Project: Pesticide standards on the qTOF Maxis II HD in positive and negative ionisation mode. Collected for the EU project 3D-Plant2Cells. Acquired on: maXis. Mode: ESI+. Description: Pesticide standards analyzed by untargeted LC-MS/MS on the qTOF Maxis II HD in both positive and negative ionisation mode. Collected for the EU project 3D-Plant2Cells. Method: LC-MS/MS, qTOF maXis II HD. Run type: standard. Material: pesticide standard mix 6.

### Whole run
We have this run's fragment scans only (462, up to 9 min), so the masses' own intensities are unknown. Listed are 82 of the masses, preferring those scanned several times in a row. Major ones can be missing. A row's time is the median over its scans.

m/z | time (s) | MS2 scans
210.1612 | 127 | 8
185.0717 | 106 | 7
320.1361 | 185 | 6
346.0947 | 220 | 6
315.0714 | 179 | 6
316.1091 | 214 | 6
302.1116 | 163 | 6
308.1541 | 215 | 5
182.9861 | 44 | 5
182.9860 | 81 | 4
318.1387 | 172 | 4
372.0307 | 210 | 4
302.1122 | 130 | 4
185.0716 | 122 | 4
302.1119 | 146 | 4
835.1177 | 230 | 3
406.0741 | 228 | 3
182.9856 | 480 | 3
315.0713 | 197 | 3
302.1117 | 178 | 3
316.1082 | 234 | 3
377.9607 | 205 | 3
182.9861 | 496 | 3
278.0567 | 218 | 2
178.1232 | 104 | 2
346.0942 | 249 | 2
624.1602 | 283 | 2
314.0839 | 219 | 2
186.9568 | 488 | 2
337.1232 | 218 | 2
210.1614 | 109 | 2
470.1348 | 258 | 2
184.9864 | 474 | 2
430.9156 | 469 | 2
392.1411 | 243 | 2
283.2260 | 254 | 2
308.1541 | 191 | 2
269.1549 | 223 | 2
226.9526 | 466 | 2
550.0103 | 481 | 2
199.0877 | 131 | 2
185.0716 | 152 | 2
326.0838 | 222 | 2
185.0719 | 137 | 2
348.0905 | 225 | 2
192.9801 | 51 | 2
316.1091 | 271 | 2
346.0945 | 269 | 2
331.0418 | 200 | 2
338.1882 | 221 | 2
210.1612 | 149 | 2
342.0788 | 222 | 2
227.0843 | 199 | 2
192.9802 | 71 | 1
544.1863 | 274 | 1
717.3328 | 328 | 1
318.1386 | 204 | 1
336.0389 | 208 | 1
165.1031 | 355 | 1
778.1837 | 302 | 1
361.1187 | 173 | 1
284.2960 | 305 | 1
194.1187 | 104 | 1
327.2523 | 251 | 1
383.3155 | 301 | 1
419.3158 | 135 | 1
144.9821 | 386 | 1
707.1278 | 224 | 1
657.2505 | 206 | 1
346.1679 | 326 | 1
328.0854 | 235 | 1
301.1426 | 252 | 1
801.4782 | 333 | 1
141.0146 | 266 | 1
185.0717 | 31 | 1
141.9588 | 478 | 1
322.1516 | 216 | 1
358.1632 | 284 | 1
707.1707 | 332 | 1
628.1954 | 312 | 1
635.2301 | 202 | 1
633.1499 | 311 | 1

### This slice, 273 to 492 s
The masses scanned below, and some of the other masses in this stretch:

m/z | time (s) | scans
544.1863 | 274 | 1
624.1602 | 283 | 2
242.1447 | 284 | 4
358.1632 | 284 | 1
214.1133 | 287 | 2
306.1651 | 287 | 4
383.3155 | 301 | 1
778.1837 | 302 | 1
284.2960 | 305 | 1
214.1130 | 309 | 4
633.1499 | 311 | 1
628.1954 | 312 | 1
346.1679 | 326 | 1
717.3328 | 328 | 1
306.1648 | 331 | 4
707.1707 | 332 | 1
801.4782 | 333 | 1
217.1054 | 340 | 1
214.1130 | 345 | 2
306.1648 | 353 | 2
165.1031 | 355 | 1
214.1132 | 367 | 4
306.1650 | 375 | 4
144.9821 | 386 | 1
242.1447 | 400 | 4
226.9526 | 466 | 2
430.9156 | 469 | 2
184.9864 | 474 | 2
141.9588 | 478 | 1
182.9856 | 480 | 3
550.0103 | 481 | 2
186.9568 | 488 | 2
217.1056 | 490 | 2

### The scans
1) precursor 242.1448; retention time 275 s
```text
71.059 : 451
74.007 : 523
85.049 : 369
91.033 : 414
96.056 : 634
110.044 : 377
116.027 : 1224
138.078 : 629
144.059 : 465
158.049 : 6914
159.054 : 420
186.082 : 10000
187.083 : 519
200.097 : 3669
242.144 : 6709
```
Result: Tentatively Terbutryn, CCNc1nc(NC(C)(C)C)nc(SC)n1 (C10H19N5S, [M+H]+). Likely class: Triazines.
Chance of each structure for C10H19N5S [M+H]+:
  0.69 Terbutryn, CCNc1nc(NC(C)(C)C)nc(SC)n1
  0.19 Prometryn, CSc1nc(NC(C)C)nc(NC(C)C)n1
  0.12 none of these
Peak assignments:
  74.007 C2H4NS+
  91.033 C2H7N2S+
  96.056 C4H6N3+
  138.078 C5H8N5+
  144.059 C5H10N3S+ loss of C5H10N2
  186.082 C6H12N5S+ loss of C4H8
  200.097 C7H14N5S+ loss of C3H6
  242.144 C10H20N5S+ (precursor)

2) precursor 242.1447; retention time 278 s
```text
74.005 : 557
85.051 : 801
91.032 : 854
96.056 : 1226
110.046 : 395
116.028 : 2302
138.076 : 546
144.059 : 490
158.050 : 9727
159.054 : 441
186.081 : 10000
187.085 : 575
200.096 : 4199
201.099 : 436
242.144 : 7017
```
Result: Tentatively Terbutryn, CCNc1nc(NC(C)(C)C)nc(SC)n1 (C10H19N5S, [M+H]+). Likely class: Triazines.
Chance of each structure for C10H19N5S [M+H]+:
  0.69 Terbutryn, CCNc1nc(NC(C)(C)C)nc(SC)n1
  0.19 Prometryn, CSc1nc(NC(C)C)nc(NC(C)C)n1
  0.12 none of these
Peak assignments:
  74.005 C2H4NS+
  91.032 C2H7N2S+
  96.056 C4H6N3+
  116.028 C3H6N3S+
  144.059 C5H10N3S+ loss of C5H10N2
  186.081 C6H12N5S+ loss of C4H8
  200.096 C7H14N5S+ loss of C3H6
  242.144 C10H20N5S+ (precursor)

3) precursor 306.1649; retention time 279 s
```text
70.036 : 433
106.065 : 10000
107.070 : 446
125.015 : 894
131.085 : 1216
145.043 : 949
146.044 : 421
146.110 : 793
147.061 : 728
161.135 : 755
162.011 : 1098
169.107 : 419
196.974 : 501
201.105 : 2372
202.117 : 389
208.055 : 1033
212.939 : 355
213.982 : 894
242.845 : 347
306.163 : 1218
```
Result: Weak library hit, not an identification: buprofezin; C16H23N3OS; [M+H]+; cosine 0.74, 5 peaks. Fragments with one fitting formula: 131.085 C10H11+, 106.065 C7H8N+.

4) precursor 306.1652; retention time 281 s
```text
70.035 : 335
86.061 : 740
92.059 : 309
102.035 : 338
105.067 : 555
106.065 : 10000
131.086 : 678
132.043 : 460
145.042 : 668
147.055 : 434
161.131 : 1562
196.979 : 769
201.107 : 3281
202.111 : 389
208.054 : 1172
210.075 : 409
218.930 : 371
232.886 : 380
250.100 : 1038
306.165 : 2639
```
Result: Fragments with one fitting formula: 131.086 C10H11+, 106.065 C7H8N+, 105.067 C3H9N2O2+.

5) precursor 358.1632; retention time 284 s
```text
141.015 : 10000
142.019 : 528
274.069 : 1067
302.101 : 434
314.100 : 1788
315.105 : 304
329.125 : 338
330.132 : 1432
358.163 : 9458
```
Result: Tentative formulas, best first: C16H28N3O2S2+, score 0.16. Mass differences fit C2H4 to 330.132.

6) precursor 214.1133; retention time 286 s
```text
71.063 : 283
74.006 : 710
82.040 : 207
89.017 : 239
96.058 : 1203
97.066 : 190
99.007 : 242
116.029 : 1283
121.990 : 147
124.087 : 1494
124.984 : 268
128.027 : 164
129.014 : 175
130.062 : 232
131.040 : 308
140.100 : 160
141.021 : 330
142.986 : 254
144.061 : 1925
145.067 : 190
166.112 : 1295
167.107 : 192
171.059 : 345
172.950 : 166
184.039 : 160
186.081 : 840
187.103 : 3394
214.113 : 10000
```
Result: Ion formula probably C8H16N5S+. The call may need more than this one scan.
Chance of each structure for C8H15N5S [M+H]+:
  0.50 Simetryn, CCNc1nc(NCC)nc(SC)n1
  0.50 none of these
Peak assignments:
  74.006 C2H4NS+
  82.040 C3H4N3+
  89.017 C2H5N2S+
  124.087 C6H10N3+ loss of C2H6N2S
  128.027 C4H6N3S+ loss of C4H10N2
  171.059 C5H9N5S+•
  186.081 C6H12N5S+ loss of C2H4
  187.103 C7H15N4S+ loss of HCN
  214.113 C8H16N5S+ (precursor)

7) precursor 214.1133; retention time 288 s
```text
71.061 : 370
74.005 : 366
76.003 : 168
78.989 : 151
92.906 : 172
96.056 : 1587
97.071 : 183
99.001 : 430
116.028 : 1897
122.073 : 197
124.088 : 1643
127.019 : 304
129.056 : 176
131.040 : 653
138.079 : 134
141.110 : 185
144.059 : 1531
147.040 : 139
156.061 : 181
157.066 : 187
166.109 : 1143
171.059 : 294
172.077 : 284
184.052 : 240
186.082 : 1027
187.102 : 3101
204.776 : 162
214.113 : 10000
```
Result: Level 3: C8H15N5S | [M+H]+ | Simetryn or isomer | CCNc1nc(NCC)nc(SC)n1.
Peak assignments:
  71.061 C3H7N2+
  96.056 C4H6N3+
  116.028 C3H6N3S+ loss of C5H10N2
  124.088 C6H10N3+ loss of C2H6N2S
  144.059 C5H10N3S+ loss of C3H6N2
  166.109 C7H12N5+ loss of CH4S
  187.102 C7H15N4S+ loss of HCN
  214.113 C8H16N5S+ (precursor)

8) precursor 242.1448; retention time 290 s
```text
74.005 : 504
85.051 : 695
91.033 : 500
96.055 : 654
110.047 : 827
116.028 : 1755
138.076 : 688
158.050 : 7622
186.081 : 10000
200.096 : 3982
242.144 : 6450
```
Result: Tentatively Terbutryn, CCNc1nc(NC(C)(C)C)nc(SC)n1 (C10H19N5S, [M+H]+). Likely class: Triazines.
Chance of each structure for C10H19N5S [M+H]+:
  0.69 Terbutryn, CCNc1nc(NC(C)(C)C)nc(SC)n1
  0.19 Prometryn, CSc1nc(NC(C)C)nc(NC(C)C)n1
  0.12 none of these
Peak assignments:
  91.033 C2H7N2S+
  116.028 C3H6N3S+
  186.081 C6H12N5S+ loss of C4H8
  200.096 C7H14N5S+ loss of C3H6
  242.144 C10H20N5S+ (precursor)

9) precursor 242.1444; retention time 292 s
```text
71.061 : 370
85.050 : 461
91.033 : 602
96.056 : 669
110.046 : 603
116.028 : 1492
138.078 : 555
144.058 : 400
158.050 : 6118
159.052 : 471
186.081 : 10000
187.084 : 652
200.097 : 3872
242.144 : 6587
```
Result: Tentatively Terbutryn, CCNc1nc(NC(C)(C)C)nc(SC)n1 (C10H19N5S, [M+H]+). Likely class: Triazines.
Chance of each structure for C10H19N5S [M+H]+:
  0.69 Terbutryn, CCNc1nc(NC(C)(C)C)nc(SC)n1
  0.19 Prometryn, CSc1nc(NC(C)C)nc(NC(C)C)n1
  0.12 none of these
Peak assignments:
  91.033 C2H7N2S+
  96.056 C4H6N3+
  116.028 C3H6N3S+
  138.078 C5H8N5+
  186.081 C6H12N5S+ loss of C4H8
  200.097 C7H14N5S+ loss of C3H6
  242.144 C10H20N5S+ (precursor)

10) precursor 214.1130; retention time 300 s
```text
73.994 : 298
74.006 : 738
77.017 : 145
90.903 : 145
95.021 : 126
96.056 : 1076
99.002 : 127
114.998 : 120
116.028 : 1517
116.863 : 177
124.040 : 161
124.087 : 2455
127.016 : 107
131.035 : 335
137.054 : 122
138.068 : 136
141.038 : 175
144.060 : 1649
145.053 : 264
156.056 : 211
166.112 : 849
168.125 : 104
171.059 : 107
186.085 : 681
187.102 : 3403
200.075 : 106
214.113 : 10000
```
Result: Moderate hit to Simetryn, CCNc1nc(NCC)nc(SC)n1; C8H15N5S as [M+H]+. The formula is firmer than the structure.
Peak assignments:
  74.006 C2H4NS+
  96.056 C4H6N3+
  116.028 C3H6N3S+ loss of C5H10N2
  124.087 C6H10N3+ loss of C2H6N2S
  144.060 C5H10N3S+ loss of C3H6N2
  187.102 C7H15N4S+ loss of HCN
  214.113 C8H16N5S+ (precursor)

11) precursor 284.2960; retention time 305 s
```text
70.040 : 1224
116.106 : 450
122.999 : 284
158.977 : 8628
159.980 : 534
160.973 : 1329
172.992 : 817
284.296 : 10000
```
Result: Ion formula probably C18H38NO+.

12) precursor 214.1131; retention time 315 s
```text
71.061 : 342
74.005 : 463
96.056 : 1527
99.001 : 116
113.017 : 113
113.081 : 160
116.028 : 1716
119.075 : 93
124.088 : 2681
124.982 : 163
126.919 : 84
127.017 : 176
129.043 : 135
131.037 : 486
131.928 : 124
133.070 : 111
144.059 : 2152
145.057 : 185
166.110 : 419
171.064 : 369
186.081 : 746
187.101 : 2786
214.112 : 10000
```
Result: [M+H]+ of C8H15N5S. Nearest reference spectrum Simetryn, CCNc1nc(NCC)nc(SC)n1; the fit is partial, so an isomer is as likely.
Peak assignments:
  71.061 C3H7N2+
  96.056 C4H6N3+
  116.028 C3H6N3S+ loss of C5H10N2
  124.088 C6H10N3+ loss of C2H6N2S
  144.059 C5H10N3S+ loss of C3H6N2
  186.081 C6H12N5S+ loss of C2H4
  187.101 C7H15N4S+ loss of HCN
  214.112 C8H16N5S+ (precursor)

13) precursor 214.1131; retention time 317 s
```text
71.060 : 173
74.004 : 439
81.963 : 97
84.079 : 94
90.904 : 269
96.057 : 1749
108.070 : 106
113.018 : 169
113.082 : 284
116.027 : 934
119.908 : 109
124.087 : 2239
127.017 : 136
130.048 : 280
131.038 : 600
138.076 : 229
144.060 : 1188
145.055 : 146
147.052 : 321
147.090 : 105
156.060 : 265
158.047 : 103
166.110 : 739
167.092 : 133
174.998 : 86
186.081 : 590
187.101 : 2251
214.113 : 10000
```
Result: Formula C8H15N5S, ion [M+H]+. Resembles Simetryn (CCNc1nc(NCC)nc(SC)n1) but not peak for peak; possibly an isomer.
Peak assignments:
  96.057 C4H6N3+
  113.082 C4H9N4+
  116.027 C3H6N3S+ loss of C5H10N2
  124.087 C6H10N3+ loss of C2H6N2S
  144.060 C5H10N3S+ loss of C3H6N2
  145.055 C4H9N4S+ loss of C4H7N
  166.110 C7H12N5+ loss of CH4S
  186.081 C6H12N5S+ loss of C2H4
  187.101 C7H15N4S+ loss of HCN
  214.113 C8H16N5S+ (precursor)

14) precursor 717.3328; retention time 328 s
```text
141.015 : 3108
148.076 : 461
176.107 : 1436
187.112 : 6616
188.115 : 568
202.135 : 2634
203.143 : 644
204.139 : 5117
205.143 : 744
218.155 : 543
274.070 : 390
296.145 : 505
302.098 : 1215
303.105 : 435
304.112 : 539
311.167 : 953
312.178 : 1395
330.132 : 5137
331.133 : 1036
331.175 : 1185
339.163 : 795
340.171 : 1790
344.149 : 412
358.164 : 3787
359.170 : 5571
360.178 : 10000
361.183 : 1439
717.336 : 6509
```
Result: The ion at 359.170 would be the monomer if this is a proton-bound dimer. Tentative formulas, best first: C29H53N2O18+, score 0.12.

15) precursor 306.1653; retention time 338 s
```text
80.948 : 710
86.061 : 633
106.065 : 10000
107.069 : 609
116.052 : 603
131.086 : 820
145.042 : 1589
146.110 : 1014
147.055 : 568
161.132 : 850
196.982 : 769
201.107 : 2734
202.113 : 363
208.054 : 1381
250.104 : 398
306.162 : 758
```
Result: C16H23N3OS, seen as [M+H]+; assigned to buprofezin, CC(C)N1C(=O)N(c2ccccc2)CSC1=NC(C)(C)C.
Chance of each structure for C16H23N3OS [M+H]+:
  0.99 buprofezin, CC(C)N1C(=O)N(c2ccccc2)CSC1=NC(C)(C)C
  0.01 none of these
Peak assignments:
  86.061 C4H8NO+
  106.065 C7H8N+
  116.052 C5H10NS+
  131.086 C10H11+
  146.110 C11H14+•
  147.055 C8H7N2O+
  161.132 C12H17+
  208.054 C9H10N3OS+ loss of C7H14
  306.162 C16H24N3OS+ (precursor)

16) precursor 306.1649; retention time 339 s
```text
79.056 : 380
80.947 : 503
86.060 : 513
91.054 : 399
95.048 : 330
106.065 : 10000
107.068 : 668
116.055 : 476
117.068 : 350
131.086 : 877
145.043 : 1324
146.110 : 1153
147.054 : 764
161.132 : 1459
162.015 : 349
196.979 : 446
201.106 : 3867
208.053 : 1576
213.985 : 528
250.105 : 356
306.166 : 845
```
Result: C16H23N3OS, seen as [M+H]+; assigned to buprofezin, CC(C)N1C(=O)N(c2ccccc2)CSC1=NC(C)(C)C.
Chance of each structure for C16H23N3OS [M+H]+:
  0.99 buprofezin, CC(C)N1C(=O)N(c2ccccc2)CSC1=NC(C)(C)C
  0.01 none of these
Peak assignments:
  86.060 C4H8NO+
  106.065 C7H8N+
  131.086 C10H11+
  145.043 C5H9N2OS+
  146.110 C11H14+•
  161.132 C12H17+
  201.106 C9H17N2OS+
  306.166 C16H24N3OS+ (precursor)

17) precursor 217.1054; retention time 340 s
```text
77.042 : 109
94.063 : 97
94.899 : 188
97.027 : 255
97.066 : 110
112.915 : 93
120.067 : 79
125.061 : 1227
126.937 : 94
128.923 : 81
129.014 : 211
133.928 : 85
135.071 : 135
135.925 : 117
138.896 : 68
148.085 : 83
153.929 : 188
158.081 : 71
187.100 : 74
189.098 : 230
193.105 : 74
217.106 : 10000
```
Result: Fragments with one fitting formula: 158.081 C7H12NO3+.

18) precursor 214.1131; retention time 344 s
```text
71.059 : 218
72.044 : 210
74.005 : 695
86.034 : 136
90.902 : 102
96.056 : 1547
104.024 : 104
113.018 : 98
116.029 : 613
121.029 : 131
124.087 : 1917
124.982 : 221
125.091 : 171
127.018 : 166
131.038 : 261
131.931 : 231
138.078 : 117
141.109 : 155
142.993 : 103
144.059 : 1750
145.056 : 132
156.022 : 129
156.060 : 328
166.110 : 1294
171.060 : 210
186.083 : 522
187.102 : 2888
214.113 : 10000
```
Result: C8H15N5S, seen as [M+H]+; assigned to Simetryn, CCNc1nc(NCC)nc(SC)n1. Likely class: Triazines.
Chance of each structure for C8H15N5S [M+H]+:
  0.90 Simetryn, CCNc1nc(NCC)nc(SC)n1
  0.10 none of these
Peak assignments:
  74.005 C2H4NS+
  96.056 C4H6N3+
  116.029 C3H6N3S+ loss of C5H10N2
  124.087 C6H10N3+ loss of C2H6N2S
  138.078 C5H8N5+ loss of C3H8S
  144.059 C5H10N3S+ loss of C3H6N2
  156.060 C6H10N3S+ loss of C2H6N2
  166.110 C7H12N5+ loss of CH4S
  187.102 C7H15N4S+ loss of HCN
  214.113 C8H16N5S+ (precursor)

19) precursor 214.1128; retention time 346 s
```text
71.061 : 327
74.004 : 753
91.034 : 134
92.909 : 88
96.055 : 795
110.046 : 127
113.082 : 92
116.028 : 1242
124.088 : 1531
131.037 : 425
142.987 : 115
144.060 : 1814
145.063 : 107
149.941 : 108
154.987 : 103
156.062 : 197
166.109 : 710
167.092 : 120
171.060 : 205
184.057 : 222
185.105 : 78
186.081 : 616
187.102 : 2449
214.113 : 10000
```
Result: C8H15N5S, [M+H]+: Simetryn or an isomer (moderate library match). CCNc1nc(NCC)nc(SC)n1.
Peak assignments:
  71.061 C3H7N2+
  96.055 C4H6N3+
  116.028 C3H6N3S+ loss of C5H10N2
  124.088 C6H10N3+ loss of C2H6N2S
  144.060 C5H10N3S+ loss of C3H6N2
  166.109 C7H12N5+ loss of CH4S
  186.081 C6H12N5S+ loss of C2H4
  187.102 C7H15N4S+ loss of HCN
  214.113 C8H16N5S+ (precursor)

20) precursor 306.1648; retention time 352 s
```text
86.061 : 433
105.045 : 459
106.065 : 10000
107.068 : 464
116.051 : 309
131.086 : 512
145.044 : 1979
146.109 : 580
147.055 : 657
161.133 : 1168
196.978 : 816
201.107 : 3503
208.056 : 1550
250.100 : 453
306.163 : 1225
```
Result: Level 3: C16H23N3OS | [M+H]+ | buprofezin or isomer | CC(C)N1C(=O)N(c2ccccc2)CSC1=NC(C)(C)C.
Peak assignments:
  105.045 C6H5N2+
  106.065 C7H8N+
  145.044 C5H9N2OS+
  201.107 C9H17N2OS+
  306.163 C16H24N3OS+ (precursor)

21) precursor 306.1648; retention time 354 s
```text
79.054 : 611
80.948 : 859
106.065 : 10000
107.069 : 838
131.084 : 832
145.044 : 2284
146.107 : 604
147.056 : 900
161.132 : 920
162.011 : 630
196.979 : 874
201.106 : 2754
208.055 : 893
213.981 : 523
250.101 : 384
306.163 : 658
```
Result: Formula C16H23N3OS, ion [M+H]+. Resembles buprofezin (CC(C)N1C(=O)N(c2ccccc2)CSC1=NC(C)(C)C) but not peak for peak; possibly an isomer.
Peak assignments:
  79.054 C6H7+
  106.065 C7H8N+
  145.044 C5H9N2OS+
  201.106 C9H17N2OS+
  208.055 C9H10N3OS+ loss of C7H14
  250.101 C12H16N3OS+ loss of C4H8
  306.163 C16H24N3OS+ (precursor)

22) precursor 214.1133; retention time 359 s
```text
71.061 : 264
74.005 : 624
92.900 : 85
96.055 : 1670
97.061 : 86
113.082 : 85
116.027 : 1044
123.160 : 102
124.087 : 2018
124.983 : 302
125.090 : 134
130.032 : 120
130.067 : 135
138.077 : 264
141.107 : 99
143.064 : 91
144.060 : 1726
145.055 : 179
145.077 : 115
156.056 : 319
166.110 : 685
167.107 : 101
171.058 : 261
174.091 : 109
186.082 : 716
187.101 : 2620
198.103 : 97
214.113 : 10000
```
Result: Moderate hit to Simetryn, CCNc1nc(NCC)nc(SC)n1; C8H15N5S as [M+H]+. The formula is firmer than the structure.
Peak assignments:
  71.061 C3H7N2+
  74.005 C2H4NS+
  96.055 C4H6N3+
  124.087 C6H10N3+ loss of C2H6N2S
  138.077 C5H8N5+ loss of C3H8S
  144.060 C5H10N3S+ loss of C3H6N2
  145.055 C4H9N4S+ loss of C4H7N
  166.110 C7H12N5+ loss of CH4S
  187.101 C7H15N4S+ loss of HCN
  214.113 C8H16N5S+ (precursor)

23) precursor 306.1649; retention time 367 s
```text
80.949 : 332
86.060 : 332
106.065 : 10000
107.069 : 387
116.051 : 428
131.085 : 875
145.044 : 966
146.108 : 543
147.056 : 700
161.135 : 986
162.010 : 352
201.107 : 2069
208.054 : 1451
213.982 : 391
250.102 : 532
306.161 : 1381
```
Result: Level 3: C16H23N3OS | [M+H]+ | buprofezin or isomer | CC(C)N1C(=O)N(c2ccccc2)CSC1=NC(C)(C)C.
Peak assignments:
  86.060 C4H8NO+
  106.065 C7H8N+
  145.044 C5H9N2OS+
  201.107 C9H17N2OS+
  208.054 C9H10N3OS+ loss of C7H14
  250.102 C12H16N3OS+ loss of C4H8
  306.161 C16H24N3OS+ (precursor)

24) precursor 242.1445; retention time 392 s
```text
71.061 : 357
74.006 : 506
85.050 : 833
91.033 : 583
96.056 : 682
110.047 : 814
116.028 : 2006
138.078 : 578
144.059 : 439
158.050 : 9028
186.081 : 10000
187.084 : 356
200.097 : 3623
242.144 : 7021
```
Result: Tentatively Terbutryn, CCNc1nc(NC(C)(C)C)nc(SC)n1 (C10H19N5S, [M+H]+). Likely class: Triazines.
Chance of each structure for C10H19N5S [M+H]+:
  0.69 Terbutryn, CCNc1nc(NC(C)(C)C)nc(SC)n1
  0.19 Prometryn, CSc1nc(NC(C)C)nc(NC(C)C)n1
  0.12 none of these
Peak assignments:
  74.006 C2H4NS+
  91.033 C2H7N2S+
  96.056 C4H6N3+
  116.028 C3H6N3S+
  138.078 C5H8N5+
  144.059 C5H10N3S+ loss of C5H10N2
  186.081 C6H12N5S+ loss of C4H8
  200.097 C7H14N5S+ loss of C3H6
  242.144 C10H20N5S+ (precursor)

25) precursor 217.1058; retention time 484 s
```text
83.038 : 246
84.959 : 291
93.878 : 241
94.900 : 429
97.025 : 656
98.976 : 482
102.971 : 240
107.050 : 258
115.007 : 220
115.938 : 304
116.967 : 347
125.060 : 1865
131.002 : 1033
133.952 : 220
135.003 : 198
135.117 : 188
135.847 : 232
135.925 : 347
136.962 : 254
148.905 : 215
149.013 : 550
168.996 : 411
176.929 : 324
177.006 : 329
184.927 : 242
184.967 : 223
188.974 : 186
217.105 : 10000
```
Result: No confident match or formula.

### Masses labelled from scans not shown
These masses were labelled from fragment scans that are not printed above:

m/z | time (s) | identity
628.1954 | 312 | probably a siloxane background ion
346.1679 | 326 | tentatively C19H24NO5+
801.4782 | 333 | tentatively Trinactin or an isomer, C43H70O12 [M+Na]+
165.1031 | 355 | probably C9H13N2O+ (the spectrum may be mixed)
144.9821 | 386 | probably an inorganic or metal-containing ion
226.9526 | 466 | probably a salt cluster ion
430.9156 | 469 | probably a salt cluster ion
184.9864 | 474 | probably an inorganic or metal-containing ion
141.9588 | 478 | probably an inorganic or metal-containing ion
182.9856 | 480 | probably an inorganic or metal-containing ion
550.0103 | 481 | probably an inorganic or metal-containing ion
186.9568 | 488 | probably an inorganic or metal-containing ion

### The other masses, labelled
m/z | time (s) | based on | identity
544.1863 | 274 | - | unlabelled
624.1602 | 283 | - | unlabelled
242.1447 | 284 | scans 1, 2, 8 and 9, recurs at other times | tentatively Terbutryn, C10H19N5S [M+H]+ (perhaps background, or a peak's tail)
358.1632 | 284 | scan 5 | unlabelled
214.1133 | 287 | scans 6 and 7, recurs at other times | tentatively Simetryn or an isomer, C8H15N5S [M+H]+ (perhaps background, or a peak's tail)
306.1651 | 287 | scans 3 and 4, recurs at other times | unlabelled (perhaps background, or a peak's tail)
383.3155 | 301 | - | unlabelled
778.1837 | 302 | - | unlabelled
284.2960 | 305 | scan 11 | tentatively C18H38NO+
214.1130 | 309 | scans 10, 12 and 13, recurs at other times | tentatively Simetryn or an isomer, C8H15N5S [M+H]+ (perhaps background, or a peak's tail)
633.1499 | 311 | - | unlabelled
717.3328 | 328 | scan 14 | unlabelled
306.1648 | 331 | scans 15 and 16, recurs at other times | buprofezin, C16H23N3OS [M+H]+ (perhaps background, or a peak's tail)
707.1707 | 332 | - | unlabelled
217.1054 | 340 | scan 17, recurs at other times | unlabelled (perhaps background, or a peak's tail)
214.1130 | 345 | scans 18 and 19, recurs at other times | Simetryn, C8H15N5S [M+H]+ (perhaps background, or a peak's tail)
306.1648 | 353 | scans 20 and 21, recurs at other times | tentatively buprofezin or an isomer, C16H23N3OS [M+H]+ (perhaps background, or a peak's tail)
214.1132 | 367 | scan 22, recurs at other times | tentatively Simetryn or an isomer, C8H15N5S [M+H]+ (perhaps background, or a peak's tail)
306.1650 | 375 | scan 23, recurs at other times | tentatively buprofezin or an isomer, C16H23N3OS [M+H]+ (perhaps background, or a peak's tail)
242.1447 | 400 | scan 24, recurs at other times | tentatively Terbutryn, C10H19N5S [M+H]+ (perhaps background, or a peak's tail)
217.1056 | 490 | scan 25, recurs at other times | unlabelled (perhaps background, or a peak's tail)